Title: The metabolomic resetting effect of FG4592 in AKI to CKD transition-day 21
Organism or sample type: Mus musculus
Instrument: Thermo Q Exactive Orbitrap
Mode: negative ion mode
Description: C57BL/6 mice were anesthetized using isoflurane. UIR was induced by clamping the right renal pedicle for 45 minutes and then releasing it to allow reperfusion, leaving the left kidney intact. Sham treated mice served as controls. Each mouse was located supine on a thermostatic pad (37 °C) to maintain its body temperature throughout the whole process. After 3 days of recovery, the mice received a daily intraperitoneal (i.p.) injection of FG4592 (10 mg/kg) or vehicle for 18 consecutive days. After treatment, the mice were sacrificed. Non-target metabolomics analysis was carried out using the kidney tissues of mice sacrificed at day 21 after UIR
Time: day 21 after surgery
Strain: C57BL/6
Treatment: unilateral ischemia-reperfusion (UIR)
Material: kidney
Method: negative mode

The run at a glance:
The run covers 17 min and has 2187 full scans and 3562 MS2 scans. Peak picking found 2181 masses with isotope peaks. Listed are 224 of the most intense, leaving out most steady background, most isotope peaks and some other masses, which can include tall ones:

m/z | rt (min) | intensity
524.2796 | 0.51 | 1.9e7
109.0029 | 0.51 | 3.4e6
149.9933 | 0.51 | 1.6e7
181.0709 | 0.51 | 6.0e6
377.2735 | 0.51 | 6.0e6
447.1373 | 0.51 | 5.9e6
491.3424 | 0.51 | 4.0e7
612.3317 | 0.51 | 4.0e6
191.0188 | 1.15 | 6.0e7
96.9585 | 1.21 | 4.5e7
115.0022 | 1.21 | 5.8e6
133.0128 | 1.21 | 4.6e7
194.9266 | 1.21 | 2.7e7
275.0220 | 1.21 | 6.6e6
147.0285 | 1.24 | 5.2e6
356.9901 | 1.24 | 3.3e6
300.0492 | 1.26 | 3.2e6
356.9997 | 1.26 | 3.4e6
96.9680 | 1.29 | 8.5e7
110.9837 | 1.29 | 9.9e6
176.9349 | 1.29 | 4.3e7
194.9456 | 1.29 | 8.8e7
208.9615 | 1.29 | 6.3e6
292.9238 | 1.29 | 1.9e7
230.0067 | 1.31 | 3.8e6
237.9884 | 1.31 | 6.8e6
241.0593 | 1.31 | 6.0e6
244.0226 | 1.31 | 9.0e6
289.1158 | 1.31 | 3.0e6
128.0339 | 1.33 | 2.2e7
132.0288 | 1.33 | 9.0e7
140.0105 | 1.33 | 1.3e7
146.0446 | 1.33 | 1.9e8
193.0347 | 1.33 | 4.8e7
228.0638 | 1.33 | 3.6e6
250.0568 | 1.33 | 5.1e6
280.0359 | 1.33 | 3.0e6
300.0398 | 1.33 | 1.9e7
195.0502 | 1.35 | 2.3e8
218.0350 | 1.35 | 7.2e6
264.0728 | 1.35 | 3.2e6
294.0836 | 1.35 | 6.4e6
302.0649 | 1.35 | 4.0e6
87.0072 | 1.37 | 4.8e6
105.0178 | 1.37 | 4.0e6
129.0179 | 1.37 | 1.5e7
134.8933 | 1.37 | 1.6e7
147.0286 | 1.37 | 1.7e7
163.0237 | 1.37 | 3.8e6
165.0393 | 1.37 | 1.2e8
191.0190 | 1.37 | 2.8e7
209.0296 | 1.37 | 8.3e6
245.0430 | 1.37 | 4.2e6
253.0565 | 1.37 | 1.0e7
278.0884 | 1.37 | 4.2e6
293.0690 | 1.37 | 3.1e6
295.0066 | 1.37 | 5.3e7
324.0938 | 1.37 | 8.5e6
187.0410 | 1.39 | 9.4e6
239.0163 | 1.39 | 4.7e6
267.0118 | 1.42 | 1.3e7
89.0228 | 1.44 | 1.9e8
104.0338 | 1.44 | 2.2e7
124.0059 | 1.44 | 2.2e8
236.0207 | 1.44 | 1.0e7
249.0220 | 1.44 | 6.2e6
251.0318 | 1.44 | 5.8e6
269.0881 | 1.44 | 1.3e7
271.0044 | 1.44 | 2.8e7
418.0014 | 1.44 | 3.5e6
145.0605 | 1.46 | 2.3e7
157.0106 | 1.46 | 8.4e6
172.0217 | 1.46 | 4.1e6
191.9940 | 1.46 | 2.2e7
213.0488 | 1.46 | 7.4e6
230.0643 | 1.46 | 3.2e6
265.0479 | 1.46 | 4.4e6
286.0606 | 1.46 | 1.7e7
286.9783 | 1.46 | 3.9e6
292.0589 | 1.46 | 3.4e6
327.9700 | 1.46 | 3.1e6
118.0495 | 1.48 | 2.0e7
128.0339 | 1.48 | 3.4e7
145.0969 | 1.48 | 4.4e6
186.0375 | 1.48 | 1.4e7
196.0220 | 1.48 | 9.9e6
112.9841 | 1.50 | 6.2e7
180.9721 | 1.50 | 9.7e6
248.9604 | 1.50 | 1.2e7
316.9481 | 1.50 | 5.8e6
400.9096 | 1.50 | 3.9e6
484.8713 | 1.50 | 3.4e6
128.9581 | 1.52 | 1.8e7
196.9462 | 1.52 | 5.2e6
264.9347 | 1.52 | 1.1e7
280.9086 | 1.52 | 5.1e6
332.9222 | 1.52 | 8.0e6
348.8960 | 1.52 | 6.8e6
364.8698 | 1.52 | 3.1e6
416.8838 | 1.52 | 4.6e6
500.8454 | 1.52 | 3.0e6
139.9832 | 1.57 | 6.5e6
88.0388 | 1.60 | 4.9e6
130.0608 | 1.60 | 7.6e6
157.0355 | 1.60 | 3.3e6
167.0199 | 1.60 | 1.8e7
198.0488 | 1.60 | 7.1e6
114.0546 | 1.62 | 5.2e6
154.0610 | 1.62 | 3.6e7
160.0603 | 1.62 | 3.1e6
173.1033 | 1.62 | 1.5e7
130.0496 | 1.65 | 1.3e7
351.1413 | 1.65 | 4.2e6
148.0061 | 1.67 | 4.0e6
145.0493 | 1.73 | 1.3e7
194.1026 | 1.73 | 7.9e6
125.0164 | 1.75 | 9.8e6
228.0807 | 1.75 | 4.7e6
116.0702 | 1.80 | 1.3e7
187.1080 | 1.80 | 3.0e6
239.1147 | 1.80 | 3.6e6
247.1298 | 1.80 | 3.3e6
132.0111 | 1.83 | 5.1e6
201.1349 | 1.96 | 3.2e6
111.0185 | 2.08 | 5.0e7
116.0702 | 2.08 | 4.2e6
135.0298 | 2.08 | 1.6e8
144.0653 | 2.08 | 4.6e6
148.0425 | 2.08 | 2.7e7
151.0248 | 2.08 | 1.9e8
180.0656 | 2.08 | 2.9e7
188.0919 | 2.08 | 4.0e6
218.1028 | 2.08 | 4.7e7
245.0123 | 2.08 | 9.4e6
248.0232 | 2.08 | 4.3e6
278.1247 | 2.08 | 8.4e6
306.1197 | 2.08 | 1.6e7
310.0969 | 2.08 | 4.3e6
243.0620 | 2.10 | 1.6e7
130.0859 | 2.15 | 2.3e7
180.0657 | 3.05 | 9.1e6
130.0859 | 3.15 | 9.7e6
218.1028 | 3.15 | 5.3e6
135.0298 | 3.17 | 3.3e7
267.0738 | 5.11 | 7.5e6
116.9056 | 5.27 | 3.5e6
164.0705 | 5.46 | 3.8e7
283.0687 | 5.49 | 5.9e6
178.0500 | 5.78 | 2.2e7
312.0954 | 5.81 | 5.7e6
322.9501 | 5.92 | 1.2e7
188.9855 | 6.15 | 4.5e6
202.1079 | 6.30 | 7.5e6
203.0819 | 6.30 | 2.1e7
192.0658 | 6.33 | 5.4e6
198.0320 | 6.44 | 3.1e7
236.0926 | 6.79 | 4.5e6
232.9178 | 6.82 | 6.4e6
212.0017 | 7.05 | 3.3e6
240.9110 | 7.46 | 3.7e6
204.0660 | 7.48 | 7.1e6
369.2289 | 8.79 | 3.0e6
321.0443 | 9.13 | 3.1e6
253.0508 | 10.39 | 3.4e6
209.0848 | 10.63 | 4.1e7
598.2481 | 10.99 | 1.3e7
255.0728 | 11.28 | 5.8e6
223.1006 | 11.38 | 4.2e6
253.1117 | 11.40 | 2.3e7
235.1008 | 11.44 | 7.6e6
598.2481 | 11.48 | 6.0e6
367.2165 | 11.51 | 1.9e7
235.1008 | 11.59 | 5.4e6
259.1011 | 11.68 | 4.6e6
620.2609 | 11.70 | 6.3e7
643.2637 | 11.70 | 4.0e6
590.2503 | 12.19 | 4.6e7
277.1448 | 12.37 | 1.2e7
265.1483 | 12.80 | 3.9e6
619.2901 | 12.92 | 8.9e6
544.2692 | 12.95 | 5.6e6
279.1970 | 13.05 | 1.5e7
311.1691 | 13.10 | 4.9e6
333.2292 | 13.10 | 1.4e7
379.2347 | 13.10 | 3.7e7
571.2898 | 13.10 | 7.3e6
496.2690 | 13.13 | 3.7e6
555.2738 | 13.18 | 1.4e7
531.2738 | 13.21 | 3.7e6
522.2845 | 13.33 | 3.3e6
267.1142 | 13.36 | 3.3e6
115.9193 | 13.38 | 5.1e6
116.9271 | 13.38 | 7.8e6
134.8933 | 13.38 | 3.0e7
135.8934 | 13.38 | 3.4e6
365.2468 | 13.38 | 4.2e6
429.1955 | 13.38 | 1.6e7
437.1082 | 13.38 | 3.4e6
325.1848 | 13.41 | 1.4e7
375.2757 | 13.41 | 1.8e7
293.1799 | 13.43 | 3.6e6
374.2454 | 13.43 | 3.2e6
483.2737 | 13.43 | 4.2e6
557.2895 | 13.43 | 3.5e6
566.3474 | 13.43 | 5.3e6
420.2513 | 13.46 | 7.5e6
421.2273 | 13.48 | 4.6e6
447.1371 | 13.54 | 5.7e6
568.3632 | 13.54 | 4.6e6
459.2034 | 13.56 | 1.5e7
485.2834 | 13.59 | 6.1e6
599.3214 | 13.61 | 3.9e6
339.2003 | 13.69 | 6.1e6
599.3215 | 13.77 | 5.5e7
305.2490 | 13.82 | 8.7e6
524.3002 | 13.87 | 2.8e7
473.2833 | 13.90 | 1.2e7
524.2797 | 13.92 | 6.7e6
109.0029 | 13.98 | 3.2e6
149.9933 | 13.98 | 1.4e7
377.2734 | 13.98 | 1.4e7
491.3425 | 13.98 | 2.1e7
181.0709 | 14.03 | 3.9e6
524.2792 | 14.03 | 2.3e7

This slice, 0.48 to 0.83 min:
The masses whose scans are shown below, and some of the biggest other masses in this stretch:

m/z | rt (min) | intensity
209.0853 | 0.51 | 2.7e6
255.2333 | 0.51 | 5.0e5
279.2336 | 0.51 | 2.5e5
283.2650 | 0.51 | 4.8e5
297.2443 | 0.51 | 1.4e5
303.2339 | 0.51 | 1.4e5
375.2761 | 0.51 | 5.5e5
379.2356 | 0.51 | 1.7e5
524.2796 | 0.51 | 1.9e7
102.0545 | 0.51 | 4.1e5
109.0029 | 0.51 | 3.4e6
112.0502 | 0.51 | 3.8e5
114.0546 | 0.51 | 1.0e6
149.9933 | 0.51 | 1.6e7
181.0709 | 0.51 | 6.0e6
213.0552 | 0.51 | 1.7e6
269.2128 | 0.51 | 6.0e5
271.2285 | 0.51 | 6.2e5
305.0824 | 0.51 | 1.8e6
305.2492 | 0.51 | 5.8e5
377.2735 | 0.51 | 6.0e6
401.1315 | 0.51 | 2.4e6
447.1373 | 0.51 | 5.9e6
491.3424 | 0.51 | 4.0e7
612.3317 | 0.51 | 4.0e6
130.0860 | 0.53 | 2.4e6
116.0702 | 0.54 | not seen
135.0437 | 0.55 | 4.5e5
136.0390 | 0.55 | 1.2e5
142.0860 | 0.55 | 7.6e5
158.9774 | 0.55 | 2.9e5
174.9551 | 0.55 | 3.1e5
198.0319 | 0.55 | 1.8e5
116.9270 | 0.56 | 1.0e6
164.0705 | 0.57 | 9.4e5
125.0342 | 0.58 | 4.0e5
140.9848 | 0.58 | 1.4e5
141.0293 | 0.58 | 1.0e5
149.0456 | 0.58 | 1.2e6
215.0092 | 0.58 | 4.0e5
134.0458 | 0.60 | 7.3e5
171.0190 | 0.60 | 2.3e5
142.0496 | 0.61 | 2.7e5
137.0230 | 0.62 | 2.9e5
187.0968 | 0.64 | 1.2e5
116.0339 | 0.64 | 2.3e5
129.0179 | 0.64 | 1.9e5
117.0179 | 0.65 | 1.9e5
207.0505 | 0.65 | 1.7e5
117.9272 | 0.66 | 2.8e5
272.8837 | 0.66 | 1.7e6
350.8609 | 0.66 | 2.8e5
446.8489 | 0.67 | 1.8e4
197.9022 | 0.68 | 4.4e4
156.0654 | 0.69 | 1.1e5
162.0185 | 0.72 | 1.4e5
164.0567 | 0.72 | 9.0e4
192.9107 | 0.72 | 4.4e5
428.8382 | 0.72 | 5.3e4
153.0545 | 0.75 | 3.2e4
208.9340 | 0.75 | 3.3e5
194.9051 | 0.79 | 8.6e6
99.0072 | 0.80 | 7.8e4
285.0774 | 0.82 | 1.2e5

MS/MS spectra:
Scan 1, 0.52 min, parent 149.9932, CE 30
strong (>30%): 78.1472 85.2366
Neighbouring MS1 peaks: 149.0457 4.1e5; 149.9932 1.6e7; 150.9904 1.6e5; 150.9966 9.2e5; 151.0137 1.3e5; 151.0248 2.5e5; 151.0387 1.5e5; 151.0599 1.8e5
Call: Tentative composition C5N3O3-. A better scan would help confirm this. Much of the strong signal is not assigned to this ion.

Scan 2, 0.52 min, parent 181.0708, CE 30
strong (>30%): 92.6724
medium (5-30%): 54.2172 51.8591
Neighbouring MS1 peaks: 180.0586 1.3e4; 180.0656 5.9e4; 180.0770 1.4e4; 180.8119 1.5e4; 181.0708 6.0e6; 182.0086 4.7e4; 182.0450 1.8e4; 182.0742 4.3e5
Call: Ion formula C6H13O6-; adduct and structure open. A better scan would help confirm this. Much of the strong signal is not assigned to this ion.

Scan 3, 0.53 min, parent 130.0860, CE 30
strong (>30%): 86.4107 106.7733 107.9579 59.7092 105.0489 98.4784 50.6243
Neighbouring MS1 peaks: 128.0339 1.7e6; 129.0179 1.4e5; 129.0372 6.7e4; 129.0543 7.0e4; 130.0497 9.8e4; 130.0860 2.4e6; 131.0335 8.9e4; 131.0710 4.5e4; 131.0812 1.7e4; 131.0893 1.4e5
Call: Ion formula C6H12NO2-; adduct and structure open. A better scan would help confirm this. Much of the strong signal is not assigned to this ion.

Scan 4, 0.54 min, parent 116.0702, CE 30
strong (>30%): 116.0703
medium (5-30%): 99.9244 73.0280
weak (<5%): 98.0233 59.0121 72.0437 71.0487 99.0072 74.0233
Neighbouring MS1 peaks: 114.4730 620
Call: Ion formula C5H10NO2-; adduct and structure open.

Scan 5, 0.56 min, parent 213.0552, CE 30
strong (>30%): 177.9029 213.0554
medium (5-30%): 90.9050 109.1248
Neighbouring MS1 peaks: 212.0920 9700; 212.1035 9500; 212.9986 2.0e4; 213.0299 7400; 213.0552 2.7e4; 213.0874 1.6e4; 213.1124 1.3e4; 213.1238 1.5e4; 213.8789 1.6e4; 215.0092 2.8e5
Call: Tentative composition C13H9O3-. A better scan would help confirm this. Much of the strong signal is not assigned to this ion. The spectrum may be mixed.

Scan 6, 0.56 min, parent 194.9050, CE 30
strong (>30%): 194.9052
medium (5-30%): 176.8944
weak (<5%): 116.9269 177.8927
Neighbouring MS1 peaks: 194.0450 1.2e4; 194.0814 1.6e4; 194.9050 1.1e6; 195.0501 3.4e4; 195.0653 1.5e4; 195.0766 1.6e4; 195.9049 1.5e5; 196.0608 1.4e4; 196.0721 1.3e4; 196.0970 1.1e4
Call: Likely inorganic or metal-containing ion. Estimated probability 0.80.

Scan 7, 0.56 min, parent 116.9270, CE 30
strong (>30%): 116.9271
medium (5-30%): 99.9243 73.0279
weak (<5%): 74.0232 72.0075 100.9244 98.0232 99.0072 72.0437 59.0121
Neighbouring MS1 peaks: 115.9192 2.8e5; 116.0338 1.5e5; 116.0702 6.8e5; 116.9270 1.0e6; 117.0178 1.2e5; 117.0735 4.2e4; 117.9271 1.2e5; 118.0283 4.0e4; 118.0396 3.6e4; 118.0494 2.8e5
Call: Not annotated.

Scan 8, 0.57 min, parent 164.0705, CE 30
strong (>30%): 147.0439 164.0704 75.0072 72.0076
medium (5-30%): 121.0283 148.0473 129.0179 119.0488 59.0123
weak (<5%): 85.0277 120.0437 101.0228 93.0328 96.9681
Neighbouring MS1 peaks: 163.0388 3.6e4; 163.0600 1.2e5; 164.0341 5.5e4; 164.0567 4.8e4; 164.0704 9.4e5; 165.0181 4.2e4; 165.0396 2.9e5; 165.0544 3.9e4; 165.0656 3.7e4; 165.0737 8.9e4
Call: Likely Phenylalanine, NC(Cc1ccccc1)C(=O)O or a close isomer (C9H11NO2, [M-H]-). Estimated probability 0.83. Likely class: Carboxylic acids and derivatives.
Candidates for C9H11NO2 [M-H]-, with the chance of each:
- 48% Phenylalanine, NC(Cc1ccccc1)C(=O)O
- 52% not listed
Peaks:
- m/z 59.0123 C2H3O2-
- m/z 72.0076 C2H2NO2-
- m/z 85.0277 C4H5O2-
- m/z 119.0488 C8H7O-
- m/z 121.0283 C7H5O2-
- m/z 147.0439 C9H7O2-
- m/z 164.0704 C9H10NO2- precursor

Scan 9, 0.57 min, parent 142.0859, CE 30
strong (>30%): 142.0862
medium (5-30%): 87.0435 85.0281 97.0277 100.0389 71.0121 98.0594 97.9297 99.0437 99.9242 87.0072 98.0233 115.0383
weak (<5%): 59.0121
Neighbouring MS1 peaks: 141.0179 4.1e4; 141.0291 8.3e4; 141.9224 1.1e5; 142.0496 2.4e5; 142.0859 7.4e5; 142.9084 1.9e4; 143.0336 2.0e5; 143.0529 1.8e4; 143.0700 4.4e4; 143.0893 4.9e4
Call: Tentative composition C7H12NO2-. Estimated probability 0.89.
Peaks:
- m/z 59.0121 C2H3O2-
- m/z 71.0121 C3H3O2-
- m/z 85.0281 C4H5O2-
- m/z 87.0435 C4H7O2-
- m/z 97.0277 C5H5O2-
- m/z 98.0233 C4H4NO2-
- m/z 98.0594 C5H8NO-
- m/z 99.0437 C5H7O2-
- m/z 100.0389 C4H6NO2-
- m/z 142.0862 C7H12NO2- precursor

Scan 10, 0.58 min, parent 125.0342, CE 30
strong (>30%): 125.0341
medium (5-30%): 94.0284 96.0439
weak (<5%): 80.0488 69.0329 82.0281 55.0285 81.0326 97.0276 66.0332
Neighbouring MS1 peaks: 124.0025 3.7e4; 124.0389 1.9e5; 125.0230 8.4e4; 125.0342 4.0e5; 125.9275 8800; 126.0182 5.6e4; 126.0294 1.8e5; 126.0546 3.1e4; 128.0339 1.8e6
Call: Likely formula C5H6N2O2 ([M-H]-, ion C5H5N2O2-).

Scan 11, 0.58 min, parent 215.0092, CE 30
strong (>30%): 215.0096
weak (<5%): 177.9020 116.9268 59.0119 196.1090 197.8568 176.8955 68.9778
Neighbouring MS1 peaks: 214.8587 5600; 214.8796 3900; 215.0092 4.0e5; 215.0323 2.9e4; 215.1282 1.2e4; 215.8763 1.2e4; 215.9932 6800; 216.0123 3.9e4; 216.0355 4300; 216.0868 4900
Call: Likely inorganic or metal-containing ion. A better scan would help confirm this. Estimated probability 0.78.

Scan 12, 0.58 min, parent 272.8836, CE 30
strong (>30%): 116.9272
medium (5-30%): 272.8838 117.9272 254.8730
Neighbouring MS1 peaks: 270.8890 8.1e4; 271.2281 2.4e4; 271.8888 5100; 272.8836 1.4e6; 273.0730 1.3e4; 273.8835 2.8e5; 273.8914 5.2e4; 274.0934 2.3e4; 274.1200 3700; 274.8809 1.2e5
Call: Likely inorganic or metal-containing ion. Estimated probability 0.80.

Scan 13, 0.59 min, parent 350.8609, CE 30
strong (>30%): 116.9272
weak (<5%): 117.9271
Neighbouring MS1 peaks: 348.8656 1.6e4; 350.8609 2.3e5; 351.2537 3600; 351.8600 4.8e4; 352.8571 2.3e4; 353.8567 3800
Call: Likely inorganic or metal-containing ion. Estimated probability 0.80.

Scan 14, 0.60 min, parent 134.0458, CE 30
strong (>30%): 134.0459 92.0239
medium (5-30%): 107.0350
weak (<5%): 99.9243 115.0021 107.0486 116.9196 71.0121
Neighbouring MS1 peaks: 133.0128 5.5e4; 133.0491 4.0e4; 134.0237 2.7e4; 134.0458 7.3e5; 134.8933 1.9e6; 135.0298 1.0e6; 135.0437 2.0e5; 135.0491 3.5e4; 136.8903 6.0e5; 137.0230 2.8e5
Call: Ion formula C5H4N5-; adduct and structure open. A better scan would help confirm this. Estimated probability 0.90.
Peaks:
- m/z 92.0239 C4H2N3-
- m/z 107.0350 C4H3N4-
- m/z 134.0459 C5H4N5- precursor

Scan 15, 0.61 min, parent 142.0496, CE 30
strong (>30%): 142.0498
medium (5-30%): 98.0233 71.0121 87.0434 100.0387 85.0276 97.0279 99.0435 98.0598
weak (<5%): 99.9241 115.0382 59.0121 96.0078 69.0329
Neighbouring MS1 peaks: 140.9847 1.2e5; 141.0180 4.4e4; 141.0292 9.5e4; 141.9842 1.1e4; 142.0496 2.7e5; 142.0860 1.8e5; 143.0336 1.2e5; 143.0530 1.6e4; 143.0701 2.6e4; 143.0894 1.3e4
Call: Tentative composition C6H8NO3-. Estimated probability 0.89.
Peaks:
- m/z 59.0121 C2H3O2-
- m/z 69.0329 C4H5O-
- m/z 71.0121 C3H3O2-
- m/z 85.0276 C4H5O2-
- m/z 87.0434 C4H7O2-
- m/z 96.0078 C4H2NO2-
- m/z 97.0279 C5H5O2-
- m/z 98.0233 C4H4NO2-
- m/z 98.0598 C5H8NO-
- m/z 99.0435 C5H7O2-
- m/z 100.0387 C4H6NO2-
- m/z 115.0382 C5H7O3-
- m/z 142.0498 C6H8NO3- precursor

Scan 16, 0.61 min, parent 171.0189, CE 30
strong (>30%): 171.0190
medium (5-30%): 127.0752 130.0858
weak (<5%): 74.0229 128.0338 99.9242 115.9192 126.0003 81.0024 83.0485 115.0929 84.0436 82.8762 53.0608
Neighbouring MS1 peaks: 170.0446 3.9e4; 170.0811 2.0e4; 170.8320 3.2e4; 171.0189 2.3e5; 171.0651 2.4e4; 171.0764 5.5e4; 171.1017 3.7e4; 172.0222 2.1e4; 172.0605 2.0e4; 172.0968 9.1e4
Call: Tentative composition C8H8ClO2-. Another ion of the same compound would help confirm this.

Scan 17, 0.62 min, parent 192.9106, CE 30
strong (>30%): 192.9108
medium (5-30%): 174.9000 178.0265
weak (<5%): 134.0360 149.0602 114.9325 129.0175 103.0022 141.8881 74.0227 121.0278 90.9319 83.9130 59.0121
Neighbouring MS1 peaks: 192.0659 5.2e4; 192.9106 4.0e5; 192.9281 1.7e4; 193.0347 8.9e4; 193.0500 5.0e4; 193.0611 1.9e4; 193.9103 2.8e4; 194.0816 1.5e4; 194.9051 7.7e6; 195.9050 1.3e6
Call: Neutral losses: H2O to 174.9000.

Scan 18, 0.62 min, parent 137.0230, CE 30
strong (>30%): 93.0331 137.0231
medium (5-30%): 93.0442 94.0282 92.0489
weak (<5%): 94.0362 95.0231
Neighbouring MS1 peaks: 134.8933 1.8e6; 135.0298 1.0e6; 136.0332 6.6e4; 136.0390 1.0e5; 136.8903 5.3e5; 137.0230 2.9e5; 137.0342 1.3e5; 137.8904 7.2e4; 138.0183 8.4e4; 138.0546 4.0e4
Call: Neutral losses: CO2 to 93.0331. Candidate ion formulas, none certain: C7H5O3- 0.83. Top candidate: [M-H]- of C7H6O3. The spectrum may be mixed.

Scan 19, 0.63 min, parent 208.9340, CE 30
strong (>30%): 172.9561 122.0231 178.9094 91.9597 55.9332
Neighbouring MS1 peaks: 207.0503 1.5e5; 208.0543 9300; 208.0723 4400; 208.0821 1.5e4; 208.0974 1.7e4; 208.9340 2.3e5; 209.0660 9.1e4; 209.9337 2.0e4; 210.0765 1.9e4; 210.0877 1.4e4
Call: Likely inorganic or metal-containing ion. Estimated probability 0.65.

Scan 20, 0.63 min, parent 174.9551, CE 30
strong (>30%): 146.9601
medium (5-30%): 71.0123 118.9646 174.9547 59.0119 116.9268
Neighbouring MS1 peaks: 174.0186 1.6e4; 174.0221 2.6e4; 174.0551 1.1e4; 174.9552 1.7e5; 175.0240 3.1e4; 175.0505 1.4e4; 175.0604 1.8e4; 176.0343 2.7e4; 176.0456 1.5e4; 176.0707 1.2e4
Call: Likely inorganic or metal-containing ion. Estimated probability 0.80.

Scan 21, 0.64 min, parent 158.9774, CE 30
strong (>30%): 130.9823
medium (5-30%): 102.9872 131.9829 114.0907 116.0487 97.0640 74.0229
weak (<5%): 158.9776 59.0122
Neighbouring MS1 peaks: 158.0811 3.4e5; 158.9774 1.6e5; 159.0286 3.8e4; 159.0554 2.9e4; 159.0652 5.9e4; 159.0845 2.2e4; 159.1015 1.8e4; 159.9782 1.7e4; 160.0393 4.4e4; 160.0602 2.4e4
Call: Neutral losses: CO to 130.9823. The spectrum may be mixed.

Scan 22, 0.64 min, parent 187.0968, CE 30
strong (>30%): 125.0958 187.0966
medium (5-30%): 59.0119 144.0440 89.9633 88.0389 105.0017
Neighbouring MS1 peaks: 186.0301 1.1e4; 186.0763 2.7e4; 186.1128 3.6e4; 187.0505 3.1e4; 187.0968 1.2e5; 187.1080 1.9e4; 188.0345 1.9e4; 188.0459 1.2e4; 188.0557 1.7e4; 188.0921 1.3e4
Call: Likely formula C9H16O4 ([M-H]-, ion C9H15O4-). Estimated probability 0.71.
Peaks:
- m/z 59.0119 C2H3O2-
- m/z 125.0958 C8H13O-
- m/z 187.0966 C9H15O4- precursor

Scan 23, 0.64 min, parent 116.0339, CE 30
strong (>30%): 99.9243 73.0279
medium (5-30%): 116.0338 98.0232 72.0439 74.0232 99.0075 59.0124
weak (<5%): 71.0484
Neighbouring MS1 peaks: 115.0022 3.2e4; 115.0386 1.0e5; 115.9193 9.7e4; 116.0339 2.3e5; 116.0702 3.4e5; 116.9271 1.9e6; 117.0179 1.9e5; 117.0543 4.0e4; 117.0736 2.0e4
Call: Ion formula C4H6NO3-; adduct and structure open. The spectrum may be mixed.

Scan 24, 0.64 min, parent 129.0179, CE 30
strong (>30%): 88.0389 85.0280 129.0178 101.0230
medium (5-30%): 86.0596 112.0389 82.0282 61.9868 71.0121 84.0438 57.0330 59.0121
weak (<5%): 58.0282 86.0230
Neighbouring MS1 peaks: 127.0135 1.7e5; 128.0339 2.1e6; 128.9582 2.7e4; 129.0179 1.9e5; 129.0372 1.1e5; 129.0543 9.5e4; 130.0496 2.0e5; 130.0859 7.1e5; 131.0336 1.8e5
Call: Ion formula C5H5O4-; adduct and structure open. A better scan would help confirm this. The spectrum may be mixed.

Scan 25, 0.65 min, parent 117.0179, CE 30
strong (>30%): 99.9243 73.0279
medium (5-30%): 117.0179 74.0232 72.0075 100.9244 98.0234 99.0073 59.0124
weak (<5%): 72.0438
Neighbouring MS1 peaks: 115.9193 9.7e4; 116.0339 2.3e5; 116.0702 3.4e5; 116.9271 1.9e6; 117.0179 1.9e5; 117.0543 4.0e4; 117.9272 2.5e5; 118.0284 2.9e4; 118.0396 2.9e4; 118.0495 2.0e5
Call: Likely formula C4H6O4 ([M-H]-, ion C4H5O4-). The spectrum may be mixed.

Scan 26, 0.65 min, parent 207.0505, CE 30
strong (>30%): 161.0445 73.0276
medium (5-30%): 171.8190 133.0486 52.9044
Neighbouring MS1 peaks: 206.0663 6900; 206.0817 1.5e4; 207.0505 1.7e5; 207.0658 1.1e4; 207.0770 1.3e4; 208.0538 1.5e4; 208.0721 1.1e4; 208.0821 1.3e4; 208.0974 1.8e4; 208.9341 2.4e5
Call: Ion formula C7H11O7-; adduct and structure open. Estimated probability 0.92.
Peaks:
- m/z 73.0276 C3H5O2-
- m/z 133.0486 C5H9O4-
- m/z 161.0445 C6H9O5-

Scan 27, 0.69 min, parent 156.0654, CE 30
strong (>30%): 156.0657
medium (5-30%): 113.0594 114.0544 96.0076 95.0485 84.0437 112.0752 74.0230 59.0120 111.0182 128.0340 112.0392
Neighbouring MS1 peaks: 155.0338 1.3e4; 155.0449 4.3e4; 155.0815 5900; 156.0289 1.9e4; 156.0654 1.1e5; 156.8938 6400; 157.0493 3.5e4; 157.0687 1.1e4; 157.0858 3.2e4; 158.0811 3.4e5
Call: Tentative composition C7H10NO3-. Estimated probability 0.79.
Peaks:
- m/z 59.0120 C2H3O2-
- m/z 74.0230 C2H4NO2-
- m/z 84.0437 C4H6NO-
- m/z 95.0485 C6H7O-
- m/z 96.0076 C4H2NO2-
- m/z 112.0392 C5H6NO2-
- m/z 112.0752 C6H10NO-
- m/z 113.0594 C6H9O2-
- m/z 114.0544 C5H8NO2-
- m/z 128.0340 C5H6NO3-
- m/z 156.0657 C7H10NO3- precursor

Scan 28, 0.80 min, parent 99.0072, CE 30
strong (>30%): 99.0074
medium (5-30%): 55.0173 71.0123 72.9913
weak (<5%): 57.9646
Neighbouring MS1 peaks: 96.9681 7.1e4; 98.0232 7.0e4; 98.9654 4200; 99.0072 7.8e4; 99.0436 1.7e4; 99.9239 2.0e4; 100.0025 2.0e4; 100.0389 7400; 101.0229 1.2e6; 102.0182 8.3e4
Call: Likely formula C4H4O3 ([M-H]-, ion C4H3O3-). Estimated probability 0.81.
Candidates for C4H4O3 [M-H]-, with the chance of each:
- 10% Succinic anhydride, O=C1CCC(=O)O1
- 3% 4,4-dihydroxycyclobut-2-en-1-one, O=C1C=CC1(O)O
- 87% not listed
Peaks:
- m/z 55.0173 C3H3O-
- m/z 71.0123 C3H3O2-
- m/z 72.9913 C2HO3-
- m/z 99.0074 C4H3O3- precursor

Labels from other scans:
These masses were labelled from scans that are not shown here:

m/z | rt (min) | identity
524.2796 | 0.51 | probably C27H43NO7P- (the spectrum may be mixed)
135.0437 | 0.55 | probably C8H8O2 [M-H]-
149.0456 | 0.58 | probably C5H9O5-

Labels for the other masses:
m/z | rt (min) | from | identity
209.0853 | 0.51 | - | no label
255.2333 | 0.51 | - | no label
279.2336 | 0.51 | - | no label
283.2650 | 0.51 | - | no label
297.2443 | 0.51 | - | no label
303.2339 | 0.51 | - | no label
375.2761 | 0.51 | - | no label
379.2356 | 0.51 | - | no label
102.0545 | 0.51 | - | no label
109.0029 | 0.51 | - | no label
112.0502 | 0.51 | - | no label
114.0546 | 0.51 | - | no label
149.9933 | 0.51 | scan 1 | tentatively C5N3O3- (the spectrum may be mixed)
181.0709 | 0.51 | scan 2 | probably C6H13O6- (the spectrum may be mixed)
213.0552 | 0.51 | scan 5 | tentatively C13H9O3- (the spectrum may be mixed)
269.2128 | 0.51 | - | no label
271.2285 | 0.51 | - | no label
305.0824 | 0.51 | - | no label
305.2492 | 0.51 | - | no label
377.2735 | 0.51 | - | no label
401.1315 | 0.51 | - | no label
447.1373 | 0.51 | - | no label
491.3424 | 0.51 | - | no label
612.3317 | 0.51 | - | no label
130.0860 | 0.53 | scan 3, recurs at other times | probably C6H12NO2- (the spectrum may be mixed) (perhaps background, or a peak's tail)
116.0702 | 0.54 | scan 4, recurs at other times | probably C5H10NO2- (not in the survey scan, so doubtful) (perhaps background, or a peak's tail)
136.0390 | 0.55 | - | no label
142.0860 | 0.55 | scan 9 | tentatively C7H12NO2-
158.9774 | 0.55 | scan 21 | no label
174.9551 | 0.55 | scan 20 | probably an inorganic or metal-containing ion
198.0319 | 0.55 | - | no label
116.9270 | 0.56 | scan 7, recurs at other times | no label (perhaps background, or a peak's tail)
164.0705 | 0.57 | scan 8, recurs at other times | likely Phenylalanine or an isomer, C9H11NO2 [M-H]- (perhaps background, or a peak's tail)
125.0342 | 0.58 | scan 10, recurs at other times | probably C5H6N2O2 [M-H]- (perhaps background, or a peak's tail)
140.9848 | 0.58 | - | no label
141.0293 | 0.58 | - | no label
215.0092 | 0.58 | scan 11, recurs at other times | probably an inorganic or metal-containing ion (perhaps background, or a peak's tail)
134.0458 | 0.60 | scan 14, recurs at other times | probably C5H4N5- (perhaps background, or a peak's tail)
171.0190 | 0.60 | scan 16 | tentatively C8H8ClO2-
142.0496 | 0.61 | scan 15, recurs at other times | tentatively C6H8NO3- (perhaps background, or a peak's tail)
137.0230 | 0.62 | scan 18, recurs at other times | no label (perhaps background, or a peak's tail)
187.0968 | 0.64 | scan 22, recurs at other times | probably C9H16O4 [M-H]- (perhaps background, or a peak's tail)
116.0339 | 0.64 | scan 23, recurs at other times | probably C4H6NO3- (the spectrum may be mixed) (perhaps background, or a peak's tail)
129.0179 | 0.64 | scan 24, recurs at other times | probably C5H5O4- (the spectrum may be mixed) (perhaps background, or a peak's tail)
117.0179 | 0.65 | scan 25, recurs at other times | probably C4H6O4 [M-H]- (the spectrum may be mixed) (perhaps background, or a peak's tail)
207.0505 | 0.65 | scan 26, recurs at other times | C7H11O7- (perhaps background, or a peak's tail)
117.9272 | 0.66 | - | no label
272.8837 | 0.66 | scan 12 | probably an inorganic or metal-containing ion
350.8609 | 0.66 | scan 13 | probably an inorganic or metal-containing ion
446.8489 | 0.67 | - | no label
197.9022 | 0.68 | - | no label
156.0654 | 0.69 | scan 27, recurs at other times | tentatively C7H10NO3- (perhaps background, or a peak's tail)
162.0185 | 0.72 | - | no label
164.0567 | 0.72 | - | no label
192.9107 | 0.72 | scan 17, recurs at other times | no label (perhaps background, or a peak's tail)
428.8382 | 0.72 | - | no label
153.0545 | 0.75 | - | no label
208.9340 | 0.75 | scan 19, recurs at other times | probably an inorganic or metal-containing ion (perhaps background, or a peak's tail)
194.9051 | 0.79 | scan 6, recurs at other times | probably an inorganic or metal-containing ion (perhaps background, or a peak's tail)
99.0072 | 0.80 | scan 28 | probably C4H4O3 [M-H]-
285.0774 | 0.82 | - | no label